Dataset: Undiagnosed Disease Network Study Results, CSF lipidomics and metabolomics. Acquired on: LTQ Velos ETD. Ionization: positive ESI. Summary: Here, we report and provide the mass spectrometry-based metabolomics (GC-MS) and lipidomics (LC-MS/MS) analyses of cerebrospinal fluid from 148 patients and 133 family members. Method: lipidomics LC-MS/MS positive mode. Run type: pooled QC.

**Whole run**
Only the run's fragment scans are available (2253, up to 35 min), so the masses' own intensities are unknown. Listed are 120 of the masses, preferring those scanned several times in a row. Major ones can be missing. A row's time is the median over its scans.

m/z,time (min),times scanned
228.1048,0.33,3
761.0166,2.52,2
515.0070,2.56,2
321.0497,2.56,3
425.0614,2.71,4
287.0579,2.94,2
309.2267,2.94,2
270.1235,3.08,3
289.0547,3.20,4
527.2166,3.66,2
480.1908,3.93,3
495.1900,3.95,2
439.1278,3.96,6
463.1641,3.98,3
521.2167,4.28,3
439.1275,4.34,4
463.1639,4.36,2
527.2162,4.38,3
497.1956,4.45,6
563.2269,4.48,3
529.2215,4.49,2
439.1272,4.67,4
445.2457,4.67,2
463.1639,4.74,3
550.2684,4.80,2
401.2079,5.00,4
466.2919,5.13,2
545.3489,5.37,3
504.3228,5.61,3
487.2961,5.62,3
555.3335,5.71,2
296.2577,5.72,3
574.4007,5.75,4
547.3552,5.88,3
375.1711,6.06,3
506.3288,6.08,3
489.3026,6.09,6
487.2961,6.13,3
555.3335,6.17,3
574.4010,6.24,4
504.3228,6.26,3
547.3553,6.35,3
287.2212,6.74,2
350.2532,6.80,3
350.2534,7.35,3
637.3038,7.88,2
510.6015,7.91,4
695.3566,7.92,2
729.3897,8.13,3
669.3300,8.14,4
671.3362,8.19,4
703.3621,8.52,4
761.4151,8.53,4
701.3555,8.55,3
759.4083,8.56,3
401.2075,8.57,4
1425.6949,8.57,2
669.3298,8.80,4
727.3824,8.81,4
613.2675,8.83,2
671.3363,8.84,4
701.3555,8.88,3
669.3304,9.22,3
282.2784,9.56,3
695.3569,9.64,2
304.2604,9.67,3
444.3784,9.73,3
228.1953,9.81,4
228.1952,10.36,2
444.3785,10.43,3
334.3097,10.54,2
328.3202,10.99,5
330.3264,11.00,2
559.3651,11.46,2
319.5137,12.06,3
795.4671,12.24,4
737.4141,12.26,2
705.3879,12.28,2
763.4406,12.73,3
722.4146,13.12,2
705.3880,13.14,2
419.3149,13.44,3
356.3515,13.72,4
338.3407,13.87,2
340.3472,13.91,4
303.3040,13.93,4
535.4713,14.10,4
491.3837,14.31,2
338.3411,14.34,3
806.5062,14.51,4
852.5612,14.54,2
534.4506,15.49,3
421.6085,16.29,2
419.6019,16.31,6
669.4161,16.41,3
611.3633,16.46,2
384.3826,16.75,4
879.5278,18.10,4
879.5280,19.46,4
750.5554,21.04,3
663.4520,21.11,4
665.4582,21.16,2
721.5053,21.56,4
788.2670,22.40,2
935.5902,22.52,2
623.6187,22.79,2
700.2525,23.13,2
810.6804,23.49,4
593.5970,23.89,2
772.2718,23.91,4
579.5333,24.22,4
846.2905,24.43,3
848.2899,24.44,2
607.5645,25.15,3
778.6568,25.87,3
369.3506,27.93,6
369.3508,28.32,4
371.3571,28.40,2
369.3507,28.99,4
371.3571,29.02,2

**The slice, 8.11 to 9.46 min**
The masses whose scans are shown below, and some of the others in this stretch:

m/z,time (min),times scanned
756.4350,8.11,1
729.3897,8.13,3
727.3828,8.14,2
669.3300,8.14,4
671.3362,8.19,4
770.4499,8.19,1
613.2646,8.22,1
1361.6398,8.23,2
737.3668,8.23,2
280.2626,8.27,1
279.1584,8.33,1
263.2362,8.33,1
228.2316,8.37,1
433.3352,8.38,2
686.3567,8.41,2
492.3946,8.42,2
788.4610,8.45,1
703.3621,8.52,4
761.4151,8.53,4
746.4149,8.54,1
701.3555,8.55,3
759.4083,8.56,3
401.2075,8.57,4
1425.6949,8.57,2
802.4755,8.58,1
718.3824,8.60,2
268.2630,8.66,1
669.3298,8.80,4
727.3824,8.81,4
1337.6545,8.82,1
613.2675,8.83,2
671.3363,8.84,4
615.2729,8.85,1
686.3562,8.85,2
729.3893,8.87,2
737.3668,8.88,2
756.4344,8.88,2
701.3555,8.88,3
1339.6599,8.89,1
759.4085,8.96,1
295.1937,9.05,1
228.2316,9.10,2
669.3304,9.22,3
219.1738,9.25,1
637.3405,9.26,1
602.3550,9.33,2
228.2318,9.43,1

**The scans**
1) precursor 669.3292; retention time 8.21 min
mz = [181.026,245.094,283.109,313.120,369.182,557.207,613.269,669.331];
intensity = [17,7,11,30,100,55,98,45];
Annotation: Precursor loses C4H8 to 613.269. Tentative formulas, best first: C41H46N2NaO5+ 0.19.

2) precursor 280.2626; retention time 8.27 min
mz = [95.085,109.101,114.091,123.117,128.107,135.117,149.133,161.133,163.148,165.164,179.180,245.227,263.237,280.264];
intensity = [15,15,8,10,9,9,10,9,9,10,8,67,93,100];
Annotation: The ion is C18H34NO+. Confidence 1.00.
Peak formulas, by exact mass: 95.085 = C7H11+; 109.101 = C8H13+; 114.091 = C6H12NO+; 123.117 = C9H15+; 128.107 = C7H14NO+; 135.117 = C10H15+; 149.133 = C11H17+; 163.148 = C12H19+; 165.164 = C12H21+; 179.180 = C13H23+; 245.227 = C18H29+; 263.237 = C18H31O+; 280.264 = precursor

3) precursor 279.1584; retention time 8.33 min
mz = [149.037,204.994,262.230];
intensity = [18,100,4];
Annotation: The ion is C16H23O4+. This scan alone may not settle the call. Some main peaks are unassigned, so the spectrum may be mixed.

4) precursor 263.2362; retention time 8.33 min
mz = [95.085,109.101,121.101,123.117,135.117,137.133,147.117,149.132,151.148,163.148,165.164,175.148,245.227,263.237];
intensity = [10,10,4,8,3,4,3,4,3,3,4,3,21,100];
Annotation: The ion is C18H31O+. Confidence 1.00. Class: Fatty Acyls.
Peak formulas, by exact mass: 95.085 = C7H11+; 109.101 = C8H13+; 121.101 = C9H13+; 123.117 = C9H15+; 135.117 = C10H15+; 137.133 = C10H17+; 147.117 = C11H15+; 149.132 = C11H17+; 151.148 = C11H19+; 163.148 = C12H19+; 165.164 = C12H21+; 175.148 = C13H19+; 245.227 = C18H29+; 263.237 = precursor

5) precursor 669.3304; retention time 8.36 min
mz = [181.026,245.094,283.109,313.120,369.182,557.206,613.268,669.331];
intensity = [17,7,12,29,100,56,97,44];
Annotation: Precursor loses C4H8 to 613.268. Tentative formulas, best first: C34H55O9P2+ 0.17.

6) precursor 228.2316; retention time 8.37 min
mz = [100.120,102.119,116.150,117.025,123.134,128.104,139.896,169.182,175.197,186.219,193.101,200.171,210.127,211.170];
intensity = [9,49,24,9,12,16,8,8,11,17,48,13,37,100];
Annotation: Tentative composition C14H30NO+. This scan alone may not settle the call. Some main peaks are unassigned, so the spectrum may be mixed.

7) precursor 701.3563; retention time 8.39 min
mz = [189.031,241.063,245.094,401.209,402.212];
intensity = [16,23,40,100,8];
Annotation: Tentative composition C35H59O10P2+. Confidence 0.75.
Peak formulas, by exact mass: 189.031 = C7H10O4P+; 241.063 = C11H14O4P+; 245.094 = C11H18O4P+; 401.209 = C20H34O6P+

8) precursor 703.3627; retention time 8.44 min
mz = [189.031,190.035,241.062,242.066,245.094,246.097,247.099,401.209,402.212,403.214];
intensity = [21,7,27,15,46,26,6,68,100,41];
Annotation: Tentative composition C35H59O10P2+. The selected precursor is its M+2 isotope peak.

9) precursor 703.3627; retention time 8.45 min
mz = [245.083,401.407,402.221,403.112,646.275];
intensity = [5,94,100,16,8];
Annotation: Tentative composition C35H59O10P2+. The selected precursor is its M+2 isotope peak.

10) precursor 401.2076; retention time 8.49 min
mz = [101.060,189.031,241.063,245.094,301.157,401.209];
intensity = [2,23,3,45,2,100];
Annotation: Tentative formulas, best first: C20H34O6P+ 0.58; C25H30NaO3+ 0.09. The first would be C20H33O6P as [M+H]+. Assuming C20H34O6P+: assigned product ions: 301.157 C15H26O4P+, 245.094 C11H18O4P+, 241.063 C11H14O4P+, 189.031 C7H10O4P+, 101.060 C5H9O2+.

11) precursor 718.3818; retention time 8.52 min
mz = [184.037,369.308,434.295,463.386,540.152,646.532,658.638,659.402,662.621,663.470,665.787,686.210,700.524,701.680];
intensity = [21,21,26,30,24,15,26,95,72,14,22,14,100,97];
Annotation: Tentative composition C35H62NO10P2+. This ion alone may not settle the call. Some main peaks are unassigned, so the spectrum may be mixed.

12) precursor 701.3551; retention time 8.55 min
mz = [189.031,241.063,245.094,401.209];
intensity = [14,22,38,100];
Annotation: Tentative composition C35H59O10P2+. Confidence 0.75.
Peak formulas, by exact mass: 189.031 = C7H10O4P+; 241.063 = C11H14O4P+; 245.094 = C11H18O4P+; 401.209 = C20H34O6P+

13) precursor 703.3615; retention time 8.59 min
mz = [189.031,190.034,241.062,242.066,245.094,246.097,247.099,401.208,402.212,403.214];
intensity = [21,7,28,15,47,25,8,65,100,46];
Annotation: Tentative composition C35H59O10P2+. The selected precursor is its M+2 isotope peak.

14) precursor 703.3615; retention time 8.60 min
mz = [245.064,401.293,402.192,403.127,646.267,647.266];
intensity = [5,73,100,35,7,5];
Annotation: Tentative composition C35H59O10P2+. The selected precursor is its M+2 isotope peak. Confidence 0.51.

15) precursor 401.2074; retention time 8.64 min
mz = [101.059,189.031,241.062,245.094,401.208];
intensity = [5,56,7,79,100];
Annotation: Tentative formulas, best first: C20H34O6P+ 0.53. Assuming C20H34O6P+: fragment formulas: 245.094 C11H18O4P+, 241.062 C11H14O4P+, 189.031 C7H10O4P+, 101.059 C5H9O2+.

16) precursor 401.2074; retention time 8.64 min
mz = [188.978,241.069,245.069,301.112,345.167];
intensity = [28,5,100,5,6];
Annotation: Tentative composition C22H34KO4+. This ion alone may not settle the call. Some main peaks are unassigned, so the spectrum may be mixed.

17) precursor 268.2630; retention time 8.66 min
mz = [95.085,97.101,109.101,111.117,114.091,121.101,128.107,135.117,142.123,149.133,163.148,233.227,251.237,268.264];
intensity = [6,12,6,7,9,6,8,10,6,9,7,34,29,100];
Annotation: Tentatively the lipid FA 17:1 amide (C17H33NO, [M+H]+). Confidence 0.56.
Peak formulas, by exact mass: 95.085 = C7H11+; 97.101 = C7H13+; 109.101 = C8H13+; 111.117 = C8H15+; 114.091 = C6H12NO+; 121.101 = C9H13+; 128.107 = C7H14NO+; 135.117 = C10H15+; 142.123 = C8H16NO+; 233.227 = C17H29+; 251.237 = C17H31O+; 268.264 = precursor

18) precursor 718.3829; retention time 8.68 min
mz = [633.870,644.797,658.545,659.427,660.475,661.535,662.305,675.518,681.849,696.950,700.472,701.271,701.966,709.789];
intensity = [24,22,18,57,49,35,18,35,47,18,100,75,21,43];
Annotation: Tentative composition C35H62NO10P2+. This ion alone may not settle the call. Some main peaks are unassigned, so the spectrum may be mixed.

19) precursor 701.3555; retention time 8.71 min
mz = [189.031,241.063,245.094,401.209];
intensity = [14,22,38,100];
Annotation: Tentative composition C35H59O10P2+. Confidence 0.75.
Peak formulas, by exact mass: 189.031 = C7H10O4P+; 241.063 = C11H14O4P+; 245.094 = C11H18O4P+; 401.209 = C20H34O6P+

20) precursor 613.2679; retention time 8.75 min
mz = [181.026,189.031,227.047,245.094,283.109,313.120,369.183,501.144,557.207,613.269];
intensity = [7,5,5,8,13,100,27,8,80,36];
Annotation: Precursor loses C4H8 to 557.207. Tentative formulas, best first: C30H47O9P2+ 0.22.

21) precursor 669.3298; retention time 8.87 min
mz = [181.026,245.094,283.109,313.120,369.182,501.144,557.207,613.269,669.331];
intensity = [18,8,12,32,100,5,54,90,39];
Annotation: Precursor loses C4H8 to 613.269. Tentative formulas, best first: C34H55O9P2+ 0.23.

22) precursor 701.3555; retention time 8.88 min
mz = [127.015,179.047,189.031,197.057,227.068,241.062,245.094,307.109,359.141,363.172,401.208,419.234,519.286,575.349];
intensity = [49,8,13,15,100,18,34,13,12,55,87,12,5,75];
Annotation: Tentative composition C35H59O10P2+. Confidence 0.56.
Peak formulas, by exact mass: 127.015 = C2H8O4P+; 179.047 = C6H12O4P+; 189.031 = C7H10O4P+; 197.057 = C6H14O5P+; 227.068 = C7H16O6P+; 241.062 = C11H14O4P+; 245.094 = C11H18O4P+; 307.109 = C16H20O4P+; 359.141 = C20H24O4P+; 363.172 = C20H28O4P+; 401.208 = C20H34O6P+; 419.234 = C24H36O4P+; 575.349 = C33H52O6P+

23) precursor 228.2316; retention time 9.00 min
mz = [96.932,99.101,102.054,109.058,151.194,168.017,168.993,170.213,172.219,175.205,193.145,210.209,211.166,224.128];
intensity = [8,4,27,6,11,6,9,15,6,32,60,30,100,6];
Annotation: Tentative composition C14H30NO+. This scan alone may not settle the call. Some main peaks are unassigned, so the spectrum may be mixed.

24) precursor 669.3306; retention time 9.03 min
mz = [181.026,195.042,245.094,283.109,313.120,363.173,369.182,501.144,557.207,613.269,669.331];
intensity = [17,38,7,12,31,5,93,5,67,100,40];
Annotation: Precursor loses C4H8 to 613.269. Tentative formulas, best first: C34H55O9P2+ 0.14.

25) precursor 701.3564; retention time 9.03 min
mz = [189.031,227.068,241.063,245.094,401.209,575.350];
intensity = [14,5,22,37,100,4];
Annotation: Tentative composition C35H59O10P2+. Confidence 0.75.
Peak formulas, by exact mass: 189.031 = C7H10O4P+; 227.068 = C7H16O6P+; 241.063 = C11H14O4P+; 245.094 = C11H18O4P+; 401.209 = C20H34O6P+; 575.350 = C33H52O6P+

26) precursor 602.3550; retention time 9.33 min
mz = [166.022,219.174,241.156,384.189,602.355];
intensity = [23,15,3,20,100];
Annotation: Likely Cn1c(=O)n(Cc2cc(C(C)(C)C)c(O)c(C(C)(C)C)c2)c(=O)n(Cc2cc(C(C)(C)C)c(O)c(C(C)(C)C)c2)c1=O (C34H49N3O5, [M+Na]+). Confidence 0.77.
Peak formulas, by exact mass: 166.022 = C4H5N3NaO3+; 219.174 = C15H23O+ (*Cc1cc(C(C)(C)C)c(O)c(C(C)(C)C)c1); 241.156 = C15H22NaO+; 384.189 = C19H27N3NaO4+; 602.355 = precursor
Structure candidates for C34H49N3O5 [M+Na]+, most likely first: Cn1c(=O)n(Cc2cc(C(C)(C)C)c(O)c(C(C)(C)C)c2)c(=O)n(Cc2cc(C(C)(C)C)c(O)c(C(C)(C)C)c2)c1=O 77%; other 23%

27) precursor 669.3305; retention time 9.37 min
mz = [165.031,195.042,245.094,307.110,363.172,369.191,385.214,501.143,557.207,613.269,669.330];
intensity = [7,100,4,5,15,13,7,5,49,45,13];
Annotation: Precursor loses C4H8 to 613.269. Tentative formulas, best first: C34H55O9P2+ 0.19.

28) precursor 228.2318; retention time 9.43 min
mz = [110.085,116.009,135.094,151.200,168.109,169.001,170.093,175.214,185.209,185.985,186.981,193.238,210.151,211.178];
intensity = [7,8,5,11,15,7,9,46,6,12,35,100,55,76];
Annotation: Tentative composition C14H30NO+. This scan alone may not settle the call. Some main peaks are unassigned, so the spectrum may be mixed.

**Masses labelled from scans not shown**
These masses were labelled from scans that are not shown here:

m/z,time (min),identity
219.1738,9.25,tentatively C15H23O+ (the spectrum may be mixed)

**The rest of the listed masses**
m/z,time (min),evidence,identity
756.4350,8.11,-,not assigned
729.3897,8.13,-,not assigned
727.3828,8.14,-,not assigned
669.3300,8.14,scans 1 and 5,not assigned
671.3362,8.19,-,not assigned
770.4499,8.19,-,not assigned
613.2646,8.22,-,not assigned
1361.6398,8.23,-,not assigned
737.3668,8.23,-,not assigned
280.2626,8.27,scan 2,C18H34NO+
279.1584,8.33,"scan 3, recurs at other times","probably C16H23O4+ (the spectrum may be mixed) (perhaps background, or a peak's tail)"
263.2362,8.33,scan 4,C18H31O+
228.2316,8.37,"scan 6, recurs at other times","tentatively C14H30NO+ (the spectrum may be mixed) (perhaps background, or a peak's tail)"
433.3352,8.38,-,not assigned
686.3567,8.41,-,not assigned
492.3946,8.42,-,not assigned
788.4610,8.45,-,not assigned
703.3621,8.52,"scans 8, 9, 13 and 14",perhaps an isotope peak of C35H59O10P2+
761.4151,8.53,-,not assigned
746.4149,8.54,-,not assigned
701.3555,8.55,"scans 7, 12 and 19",tentatively C35H59O10P2+
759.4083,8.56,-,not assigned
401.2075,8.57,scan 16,tentatively C22H34KO4+ (the spectrum may be mixed)
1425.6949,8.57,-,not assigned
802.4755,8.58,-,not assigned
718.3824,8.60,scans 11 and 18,tentatively C35H62NO10P2+ (the spectrum may be mixed)
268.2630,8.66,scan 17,"tentatively FA 17:1 amide, C17H33NO [M+H]+, usually a lab contaminant"
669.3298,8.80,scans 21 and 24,not assigned
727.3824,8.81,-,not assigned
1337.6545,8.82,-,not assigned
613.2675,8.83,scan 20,not assigned
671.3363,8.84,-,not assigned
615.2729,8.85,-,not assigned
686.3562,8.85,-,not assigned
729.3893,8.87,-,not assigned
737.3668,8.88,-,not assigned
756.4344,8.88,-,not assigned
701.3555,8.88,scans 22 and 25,tentatively C35H59O10P2+
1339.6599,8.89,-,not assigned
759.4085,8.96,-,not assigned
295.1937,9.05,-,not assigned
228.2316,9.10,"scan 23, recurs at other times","tentatively C14H30NO+ (the spectrum may be mixed) (perhaps background, or a peak's tail)"
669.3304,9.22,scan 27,not assigned
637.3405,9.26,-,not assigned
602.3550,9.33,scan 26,"likely Cn1c(=O)n(Cc2cc(C(C)(C)C)c(O)c(C(C)(C)C)c2)c(=O)n(Cc2cc(C(C)(C)C)c(O)c(C(C)(C)C)c2)c1=O, C34H49N3O5 [M+Na]+, usually a lab contaminant"
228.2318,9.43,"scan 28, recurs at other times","tentatively C14H30NO+ (the spectrum may be mixed) (perhaps background, or a peak's tail)"